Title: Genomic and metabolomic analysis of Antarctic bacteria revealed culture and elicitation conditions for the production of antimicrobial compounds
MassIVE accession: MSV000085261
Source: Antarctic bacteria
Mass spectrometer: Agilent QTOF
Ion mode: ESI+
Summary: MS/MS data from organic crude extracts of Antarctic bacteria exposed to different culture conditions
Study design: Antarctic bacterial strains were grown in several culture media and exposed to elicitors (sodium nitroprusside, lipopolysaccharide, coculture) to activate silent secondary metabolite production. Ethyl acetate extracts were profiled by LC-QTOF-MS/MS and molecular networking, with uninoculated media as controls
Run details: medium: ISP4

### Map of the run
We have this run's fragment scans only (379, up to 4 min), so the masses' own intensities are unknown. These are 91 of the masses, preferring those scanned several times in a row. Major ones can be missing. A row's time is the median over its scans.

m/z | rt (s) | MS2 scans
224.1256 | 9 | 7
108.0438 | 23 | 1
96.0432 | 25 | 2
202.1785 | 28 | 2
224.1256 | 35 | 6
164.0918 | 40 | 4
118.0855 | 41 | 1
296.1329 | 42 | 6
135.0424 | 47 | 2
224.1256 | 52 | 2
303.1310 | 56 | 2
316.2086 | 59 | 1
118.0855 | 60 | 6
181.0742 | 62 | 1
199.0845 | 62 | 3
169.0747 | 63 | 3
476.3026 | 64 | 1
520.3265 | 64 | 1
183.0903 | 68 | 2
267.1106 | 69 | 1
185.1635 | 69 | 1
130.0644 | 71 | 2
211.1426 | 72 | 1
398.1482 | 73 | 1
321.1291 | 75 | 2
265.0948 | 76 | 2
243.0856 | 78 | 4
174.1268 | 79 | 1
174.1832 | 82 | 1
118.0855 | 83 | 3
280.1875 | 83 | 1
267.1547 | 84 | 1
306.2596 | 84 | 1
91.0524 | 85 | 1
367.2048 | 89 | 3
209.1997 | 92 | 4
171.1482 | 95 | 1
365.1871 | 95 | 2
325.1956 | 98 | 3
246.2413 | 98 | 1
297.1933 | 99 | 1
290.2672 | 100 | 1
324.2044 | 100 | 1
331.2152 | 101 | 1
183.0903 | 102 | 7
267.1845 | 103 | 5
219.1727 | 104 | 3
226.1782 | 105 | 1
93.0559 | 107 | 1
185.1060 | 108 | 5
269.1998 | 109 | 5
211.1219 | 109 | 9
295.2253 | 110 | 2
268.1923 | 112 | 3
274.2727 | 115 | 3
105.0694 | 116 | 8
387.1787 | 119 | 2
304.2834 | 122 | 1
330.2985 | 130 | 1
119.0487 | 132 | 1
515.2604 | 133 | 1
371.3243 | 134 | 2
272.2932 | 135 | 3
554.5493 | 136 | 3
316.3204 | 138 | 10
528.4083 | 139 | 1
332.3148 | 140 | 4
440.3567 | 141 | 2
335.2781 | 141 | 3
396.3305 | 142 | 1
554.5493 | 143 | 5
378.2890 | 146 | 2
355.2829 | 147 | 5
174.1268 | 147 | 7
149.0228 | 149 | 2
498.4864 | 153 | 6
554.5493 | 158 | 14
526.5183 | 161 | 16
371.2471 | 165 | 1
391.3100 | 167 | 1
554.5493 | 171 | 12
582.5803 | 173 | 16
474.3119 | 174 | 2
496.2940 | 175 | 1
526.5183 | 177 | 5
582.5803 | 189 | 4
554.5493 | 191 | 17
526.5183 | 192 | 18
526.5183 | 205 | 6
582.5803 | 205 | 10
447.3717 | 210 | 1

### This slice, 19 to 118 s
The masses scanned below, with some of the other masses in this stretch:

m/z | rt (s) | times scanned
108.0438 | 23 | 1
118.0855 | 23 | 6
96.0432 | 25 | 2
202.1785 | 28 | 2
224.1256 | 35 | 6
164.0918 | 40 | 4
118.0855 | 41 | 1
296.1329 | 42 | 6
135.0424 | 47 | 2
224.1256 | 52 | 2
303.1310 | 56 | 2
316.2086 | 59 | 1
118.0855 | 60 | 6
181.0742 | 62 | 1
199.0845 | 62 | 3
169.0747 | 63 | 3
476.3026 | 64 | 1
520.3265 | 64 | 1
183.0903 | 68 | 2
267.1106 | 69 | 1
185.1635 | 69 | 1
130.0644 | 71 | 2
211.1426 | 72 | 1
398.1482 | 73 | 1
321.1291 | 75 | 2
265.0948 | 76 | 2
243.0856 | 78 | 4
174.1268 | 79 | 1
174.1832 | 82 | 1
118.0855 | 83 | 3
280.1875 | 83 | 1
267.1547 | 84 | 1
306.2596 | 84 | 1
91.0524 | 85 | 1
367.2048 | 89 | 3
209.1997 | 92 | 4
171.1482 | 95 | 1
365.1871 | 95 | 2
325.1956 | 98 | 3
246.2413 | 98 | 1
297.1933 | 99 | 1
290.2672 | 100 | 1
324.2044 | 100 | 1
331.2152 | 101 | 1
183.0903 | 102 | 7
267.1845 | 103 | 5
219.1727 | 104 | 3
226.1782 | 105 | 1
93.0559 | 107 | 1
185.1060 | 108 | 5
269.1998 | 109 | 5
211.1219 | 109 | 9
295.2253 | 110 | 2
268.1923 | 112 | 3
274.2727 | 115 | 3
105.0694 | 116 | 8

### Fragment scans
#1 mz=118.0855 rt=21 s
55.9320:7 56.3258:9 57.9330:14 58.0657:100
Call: Ion formula C5H12NO2+; adduct and structure open. Confidence 0.97. Class: Carboxylic acids and derivatives.
Peak assignments:
- 58.0657 C3H8N+ (C2H4O2 lost)

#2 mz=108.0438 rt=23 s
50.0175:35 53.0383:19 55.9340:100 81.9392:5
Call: Ion formula C6H6NO+; adduct and structure open. A better scan would help confirm this. Much of the strong signal is not assigned to this ion.

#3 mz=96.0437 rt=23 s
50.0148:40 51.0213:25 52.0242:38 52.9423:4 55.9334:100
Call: Ion formula probably C5H6NO+. Much of the strong signal is not assigned to this ion.

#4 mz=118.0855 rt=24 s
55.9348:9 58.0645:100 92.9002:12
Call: Ion formula C5H12NO2+; adduct and structure open. Confidence 0.99.
Peak assignments:
- 58.0645 C3H8N+ (C2H4O2 lost)

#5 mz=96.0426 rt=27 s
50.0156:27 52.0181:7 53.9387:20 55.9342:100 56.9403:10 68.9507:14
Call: Reads as inorganic or metal-containing ion. A better scan would help confirm this. Confidence 0.66.

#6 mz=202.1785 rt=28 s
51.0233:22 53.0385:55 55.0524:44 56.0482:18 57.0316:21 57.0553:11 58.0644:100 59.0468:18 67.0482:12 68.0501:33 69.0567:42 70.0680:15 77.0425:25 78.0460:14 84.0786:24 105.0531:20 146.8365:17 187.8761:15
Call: Ion C11H24NO2+, likely [M+H]+ of C11H23NO2; structure open. Confidence 0.84.
Structure candidates for C11H23NO2 [M+H]+, most likely first:
- 4-[cyclobutyl(3-hydroxypropyl)amino]butan-1-ol, OCCCCN(CCCO)C1CCC1: 0.16
- something else: 0.84
Peak assignments:
- 51.0233 C4H3+
- 53.0385 C4H5+
- 56.0482 C3H6N+ (C8H18O2 lost)
- 58.0644 C3H8N+ (C8H16O2 lost)
- 68.0501 C4H6N+

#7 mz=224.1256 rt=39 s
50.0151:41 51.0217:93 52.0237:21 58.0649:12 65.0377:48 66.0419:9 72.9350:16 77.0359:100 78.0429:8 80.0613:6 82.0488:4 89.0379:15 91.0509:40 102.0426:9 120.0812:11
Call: Ion formula C12H18NO3+; adduct and structure open. A better scan would help confirm this. Confidence 0.95.
Peak assignments:
- 51.0217 C4H3+ (C8H15NO3 lost)
- 58.0649 C3H8N+ (C9H10O3 lost)
- 65.0377 C5H5+ (C7H13NO3 lost)
- 89.0379 C7H5+ (C5H13NO3 lost)
- 120.0812 C8H10N+ (C4H8O3 lost)

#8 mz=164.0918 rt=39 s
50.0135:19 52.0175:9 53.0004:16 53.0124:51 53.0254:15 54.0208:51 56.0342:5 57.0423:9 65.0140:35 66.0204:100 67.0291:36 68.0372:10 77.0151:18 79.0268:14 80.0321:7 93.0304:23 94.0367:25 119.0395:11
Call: [M+H]+ of C7H9N5; best candidate, uncertain: 6-dimethylaminopurine, CN(C)c1ncnc2nc[nH]c12. Confidence 0.53.
Structure candidates for C7H9N5 [M+H]+, most likely first:
- 6-dimethylaminopurine, CN(C)c1ncnc2nc[nH]c12: 0.53
- N,N-dimethylpurin-4-amine, CN(C)C12N=CN=CC1=NC=N2: 0.03
- something else: 0.44
Peak assignments:
- 52.0175 C3H2N+ (C4H8N4 lost)
- 53.0124 C2HN2+ (C5H9N3 lost)
- 65.0140 C3HN2+ (C4H9N3 lost)
- 67.0291 C3H3N2+ (C4H7N3 lost)

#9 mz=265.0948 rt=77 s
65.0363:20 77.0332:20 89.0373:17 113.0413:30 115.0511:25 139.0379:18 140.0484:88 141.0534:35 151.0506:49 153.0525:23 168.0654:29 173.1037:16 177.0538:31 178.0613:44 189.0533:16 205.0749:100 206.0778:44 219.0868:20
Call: Ion formula C16H13N2O2+; adduct and structure open. A better scan would help confirm this.

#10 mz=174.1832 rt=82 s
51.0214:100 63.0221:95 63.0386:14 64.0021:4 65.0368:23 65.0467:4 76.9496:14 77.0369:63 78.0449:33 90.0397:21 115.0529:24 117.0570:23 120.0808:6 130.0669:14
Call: Ion formula probably C10H24NO+. A better scan would help confirm this.

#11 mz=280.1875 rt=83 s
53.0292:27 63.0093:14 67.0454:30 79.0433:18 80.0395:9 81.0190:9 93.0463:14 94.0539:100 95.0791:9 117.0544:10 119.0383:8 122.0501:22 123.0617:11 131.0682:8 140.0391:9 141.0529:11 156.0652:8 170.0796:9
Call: Ion formula C16H26NO3+; adduct and structure open. A better scan would help confirm this. Much of the strong signal is not assigned to this ion.

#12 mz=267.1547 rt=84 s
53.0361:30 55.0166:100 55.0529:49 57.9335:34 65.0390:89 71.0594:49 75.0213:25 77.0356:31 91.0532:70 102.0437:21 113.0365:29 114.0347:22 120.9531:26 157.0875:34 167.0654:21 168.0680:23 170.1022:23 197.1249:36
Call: Fragments with one fitting formula: 71.0594 C3H7N2+, 65.0390 C5H5+, 55.0529 C4H7+, 55.0166 C3H3O+.

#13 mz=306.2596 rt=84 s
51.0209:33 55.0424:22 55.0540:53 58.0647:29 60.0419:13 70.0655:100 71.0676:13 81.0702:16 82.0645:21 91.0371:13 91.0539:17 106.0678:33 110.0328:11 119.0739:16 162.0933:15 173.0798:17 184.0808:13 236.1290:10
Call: Ion formula probably C16H36NO4+. A better scan would help confirm this. Confidence 0.81.
Peak assignments:
- 55.0540 C4H7+
- 58.0647 C3H8N+
- 70.0655 C4H8N+
- 81.0702 C6H9+
- 82.0645 C5H8N+
- 91.0371 C3H7O3+
- 91.0539 C7H7+

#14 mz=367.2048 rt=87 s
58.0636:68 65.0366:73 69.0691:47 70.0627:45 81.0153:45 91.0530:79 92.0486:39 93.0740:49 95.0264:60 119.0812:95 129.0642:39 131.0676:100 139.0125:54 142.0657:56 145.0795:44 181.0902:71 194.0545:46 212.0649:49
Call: Fragments with one fitting formula: 139.0125 C5H3N2O3+, 69.0691 C5H9+, 58.0636 C3H8N+.

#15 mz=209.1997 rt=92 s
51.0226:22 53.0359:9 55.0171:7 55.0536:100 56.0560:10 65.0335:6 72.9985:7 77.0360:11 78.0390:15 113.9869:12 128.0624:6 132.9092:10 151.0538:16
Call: Ion formula C13H25N2+; adduct and structure open. A better scan would help confirm this. Confidence 0.96.
Structure candidates for C13H24N2 [M+H]+, most likely first:
- N,N'-dicyclohexylmethanimidamide, C(=NC1CCCCC1)NC1CCCCC1: 0.13
- something else: 0.87
Peak assignments:
- 51.0226 C4H3+ (C9H22N2 lost)
- 55.0536 C4H7+ (C9H18N2 lost)

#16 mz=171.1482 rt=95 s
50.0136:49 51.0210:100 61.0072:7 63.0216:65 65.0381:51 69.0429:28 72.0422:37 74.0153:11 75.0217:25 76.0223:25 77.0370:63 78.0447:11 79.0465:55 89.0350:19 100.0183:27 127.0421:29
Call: Ion formula C9H19N2O+; adduct and structure open. A better scan would help confirm this.

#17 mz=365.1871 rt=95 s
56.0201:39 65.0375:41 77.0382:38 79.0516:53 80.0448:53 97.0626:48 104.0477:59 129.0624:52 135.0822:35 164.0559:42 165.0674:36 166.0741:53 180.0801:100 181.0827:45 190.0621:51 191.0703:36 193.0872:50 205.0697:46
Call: Ion C22H25N2O3+, likely [M+H]+ of C22H24N2O3; structure open. A better scan would help confirm this. Confidence 0.87.
Peak assignments:
- 65.0375 C5H5+
- 77.0382 C6H5+
- 104.0477 C7H6N+
- 180.0801 C13H10N+ (C9H15NO3 lost)
- 191.0703 C11H11O3+ (C11H14N2 lost)

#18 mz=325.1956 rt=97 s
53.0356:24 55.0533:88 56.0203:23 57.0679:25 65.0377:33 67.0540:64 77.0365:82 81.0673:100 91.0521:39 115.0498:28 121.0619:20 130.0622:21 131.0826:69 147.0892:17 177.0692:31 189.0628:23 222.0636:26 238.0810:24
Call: Fragments with one fitting formula: 55.0533 C4H7+.

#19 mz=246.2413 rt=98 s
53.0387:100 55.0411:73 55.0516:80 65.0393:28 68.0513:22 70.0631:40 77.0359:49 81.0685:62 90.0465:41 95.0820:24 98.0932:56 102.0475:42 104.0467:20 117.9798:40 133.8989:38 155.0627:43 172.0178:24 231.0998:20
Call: Ion formula probably C14H32NO2+. A better scan would help confirm this. Much of the strong signal is not assigned to this ion.

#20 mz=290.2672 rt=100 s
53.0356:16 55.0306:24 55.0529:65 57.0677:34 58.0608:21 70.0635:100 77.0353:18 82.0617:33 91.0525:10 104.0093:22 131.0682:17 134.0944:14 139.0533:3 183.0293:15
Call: Ion formula probably C16H36NO3+.

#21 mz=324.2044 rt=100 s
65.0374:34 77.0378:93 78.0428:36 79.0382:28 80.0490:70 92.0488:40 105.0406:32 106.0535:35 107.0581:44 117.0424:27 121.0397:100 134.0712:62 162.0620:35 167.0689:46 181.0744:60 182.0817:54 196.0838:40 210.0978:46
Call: Ion C20H26N3O+, likely [M+H]+ of C20H25N3O; structure open. Confidence 0.75.
Peak assignments:
- 65.0374 C5H5+
- 77.0378 C6H5+
- 80.0490 C5H6N+
- 92.0488 C6H6N+
- 121.0397 C6H5N2O+
- 134.0712 C7H8N3+ (C13H18O lost)
- 181.0744 C12H9N2+ (C8H17NO lost)

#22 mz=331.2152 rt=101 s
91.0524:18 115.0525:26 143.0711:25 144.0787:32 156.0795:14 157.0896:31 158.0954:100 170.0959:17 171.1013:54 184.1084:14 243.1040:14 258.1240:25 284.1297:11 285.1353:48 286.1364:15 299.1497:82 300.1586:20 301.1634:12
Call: [M]+ of C23H27N2; best candidate, uncertain: CN1C(=CC2=[N+](C)c3ccccc3C2(C)C)C(C)(C)c2ccccc21. Much of the strong signal is not assigned to this ion.

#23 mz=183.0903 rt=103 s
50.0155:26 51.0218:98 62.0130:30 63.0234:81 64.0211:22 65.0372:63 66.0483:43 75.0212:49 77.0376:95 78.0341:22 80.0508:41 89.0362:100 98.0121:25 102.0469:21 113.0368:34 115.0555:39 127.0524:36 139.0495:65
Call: Ion C12H11N2+, likely [M+H]+ of C12H10N2; structure open. Confidence 0.95.
Peak assignments:
- 51.0218 C4H3+ (C8H8N2 lost)
- 63.0234 C5H3+ (C7H8N2 lost)
- 65.0372 C5H5+ (C7H6N2 lost)
- 77.0376 C6H5+ (C6H6N2 lost)
- 78.0341 C5H4N+ (C7H7N lost)
- 80.0508 C5H6N+ (C7H5N lost)
- 113.0368 C9H5+ (C3H6N2 lost)
- 127.0524 C10H7+ (C2H4N2 lost)

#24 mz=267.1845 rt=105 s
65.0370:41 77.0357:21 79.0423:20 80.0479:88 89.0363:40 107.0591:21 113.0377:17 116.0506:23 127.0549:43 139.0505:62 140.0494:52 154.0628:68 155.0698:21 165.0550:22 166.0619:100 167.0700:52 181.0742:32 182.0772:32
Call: Probably not a sample metabolite as such: calcium adduct ion, CaC14H29NO+. Confidence 0.55.

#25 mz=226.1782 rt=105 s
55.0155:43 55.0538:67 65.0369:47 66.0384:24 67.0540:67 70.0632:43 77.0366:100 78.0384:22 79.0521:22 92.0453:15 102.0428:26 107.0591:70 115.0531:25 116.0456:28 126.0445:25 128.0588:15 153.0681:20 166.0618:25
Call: Fragments with one fitting formula: 55.0538 C4H7+.

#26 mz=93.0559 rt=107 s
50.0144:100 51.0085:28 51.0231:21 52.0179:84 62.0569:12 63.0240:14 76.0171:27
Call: Neutral losses: C3H6 to 51.0085. Fragments with one fitting formula: 52.0179 C3H2N+, 51.0231 C4H3+.

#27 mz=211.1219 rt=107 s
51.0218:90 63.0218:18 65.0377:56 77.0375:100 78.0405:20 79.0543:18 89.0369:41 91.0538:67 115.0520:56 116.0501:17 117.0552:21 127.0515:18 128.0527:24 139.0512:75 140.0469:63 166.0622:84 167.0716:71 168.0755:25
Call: Ion C14H15N2+, likely [M+H]+ of C14H14N2; structure open.

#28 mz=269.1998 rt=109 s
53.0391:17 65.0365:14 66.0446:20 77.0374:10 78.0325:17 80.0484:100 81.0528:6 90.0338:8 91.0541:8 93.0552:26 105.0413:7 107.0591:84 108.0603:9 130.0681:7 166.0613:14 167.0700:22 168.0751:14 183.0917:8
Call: [M+H]+ of C18H24N2, probably 6PPD, CC(C)CC(C)Nc1ccc(Nc2ccccc2)cc1. Confidence 0.88. Class: Organonitrogen compounds.
Structure candidates for C18H24N2 [M+H]+, most likely first:
- 6PPD, CC(C)CC(C)Nc1ccc(Nc2ccccc2)cc1: 0.88
- 4-N-hexan-2-yl-1-N-phenylbenzene-1,4-diamine, CCCCC(C)Nc1ccc(Nc2ccccc2)cc1: 0.04
- something else: 0.08
Peak assignments:
- 53.0391 C4H5+
- 77.0374 C6H5+ phenyl
- 78.0325 C5H4N+ (C13H21N lost)
- 80.0484 C5H6N+ (C13H19N lost)
- 90.0338 C6H4N+ (C12H21N lost)
- 91.0541 C7H7+ (C11H18N2 lost)
- 107.0591 C6H7N2+ (C12H18 lost)
- 183.0917 C12H11N2+ (C6H14 lost)

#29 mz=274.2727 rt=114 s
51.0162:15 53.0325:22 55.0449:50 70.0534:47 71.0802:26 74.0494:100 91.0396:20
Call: Ion formula C16H36NO2+; adduct and structure open. A better scan would help confirm this. Much of the strong signal is not assigned to this ion.

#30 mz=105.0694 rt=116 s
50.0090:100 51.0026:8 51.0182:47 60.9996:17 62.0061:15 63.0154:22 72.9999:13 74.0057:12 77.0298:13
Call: Ion formula C8H9+; adduct and structure open. Much of the strong signal is not assigned to this ion.

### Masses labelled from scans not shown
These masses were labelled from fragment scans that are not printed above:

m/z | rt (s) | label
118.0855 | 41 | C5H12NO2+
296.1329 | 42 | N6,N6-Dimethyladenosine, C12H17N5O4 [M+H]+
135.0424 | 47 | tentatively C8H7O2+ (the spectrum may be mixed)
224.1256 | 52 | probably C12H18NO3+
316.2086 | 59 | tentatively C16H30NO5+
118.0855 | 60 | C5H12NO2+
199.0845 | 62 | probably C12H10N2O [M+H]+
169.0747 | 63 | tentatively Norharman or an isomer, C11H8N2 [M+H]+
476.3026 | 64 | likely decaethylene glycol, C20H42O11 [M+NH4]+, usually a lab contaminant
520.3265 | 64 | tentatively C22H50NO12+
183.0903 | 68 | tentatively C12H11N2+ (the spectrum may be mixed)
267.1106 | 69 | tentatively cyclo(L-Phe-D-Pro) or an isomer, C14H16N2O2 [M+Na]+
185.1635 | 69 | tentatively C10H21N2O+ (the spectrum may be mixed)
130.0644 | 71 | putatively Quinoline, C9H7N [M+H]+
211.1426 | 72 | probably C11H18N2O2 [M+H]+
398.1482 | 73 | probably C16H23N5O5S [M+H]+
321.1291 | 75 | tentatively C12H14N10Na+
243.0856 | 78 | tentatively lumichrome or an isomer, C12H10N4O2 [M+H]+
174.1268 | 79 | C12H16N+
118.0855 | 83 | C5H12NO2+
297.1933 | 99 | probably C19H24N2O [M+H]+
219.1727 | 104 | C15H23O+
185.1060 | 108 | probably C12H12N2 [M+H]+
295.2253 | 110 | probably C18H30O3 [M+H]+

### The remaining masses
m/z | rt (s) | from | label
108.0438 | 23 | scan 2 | probably C6H6NO+ (the spectrum may be mixed)
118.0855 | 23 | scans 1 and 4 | C5H12NO2+
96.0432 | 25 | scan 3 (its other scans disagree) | tentatively C5H6NO+ (the spectrum may be mixed)
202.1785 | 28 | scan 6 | probably C11H23NO2 [M+H]+
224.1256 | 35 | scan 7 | probably C12H18NO3+
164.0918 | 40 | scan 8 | tentatively 6-dimethylaminopurine, C7H9N5 [M+H]+
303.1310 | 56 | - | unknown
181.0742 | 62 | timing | probably [M+H-H2O]+ of the molecule that gives 199.0845 (C12H10N2O)
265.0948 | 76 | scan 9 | probably C16H13N2O2+
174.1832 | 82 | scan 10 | tentatively C10H24NO+
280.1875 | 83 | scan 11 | probably C16H26NO3+ (the spectrum may be mixed)
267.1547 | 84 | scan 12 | unknown
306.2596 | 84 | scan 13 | tentatively C16H36NO4+
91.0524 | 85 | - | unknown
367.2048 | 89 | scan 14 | unknown
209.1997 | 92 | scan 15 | probably C13H25N2+
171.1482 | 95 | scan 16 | probably C9H19N2O+
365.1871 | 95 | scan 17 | probably C22H24N2O3 [M+H]+
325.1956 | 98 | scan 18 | unknown
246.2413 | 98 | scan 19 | tentatively C14H32NO2+ (the spectrum may be mixed)
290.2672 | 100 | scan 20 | tentatively C16H36NO3+
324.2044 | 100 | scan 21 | probably C20H25N3O [M+H]+
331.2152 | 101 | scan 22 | tentatively CN1C(=CC2=[N+](C)c3ccccc3C2(C)C)C(C)(C)c2ccccc21, C23H27N2 [M]+ (the spectrum may be mixed), usually a lab contaminant
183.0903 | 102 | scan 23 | probably C12H10N2 [M+H]+
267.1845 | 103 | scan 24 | probably a calcium adduct ion
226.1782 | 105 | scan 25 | unknown
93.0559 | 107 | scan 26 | unknown
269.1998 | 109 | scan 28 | likely 6PPD, C18H24N2 [M+H]+, usually a lab contaminant
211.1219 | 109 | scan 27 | probably C14H14N2 [M+H]+
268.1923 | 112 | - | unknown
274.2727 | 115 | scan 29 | probably C16H36NO2+ (the spectrum may be mixed)
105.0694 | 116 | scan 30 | probably C8H9+ (the spectrum may be mixed)

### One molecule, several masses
- At 62 s, 2 masses probably come from one molecule, C12H10N2O: 199.0845 [M+H]+ and 181.0742 [M+H-H2O]+.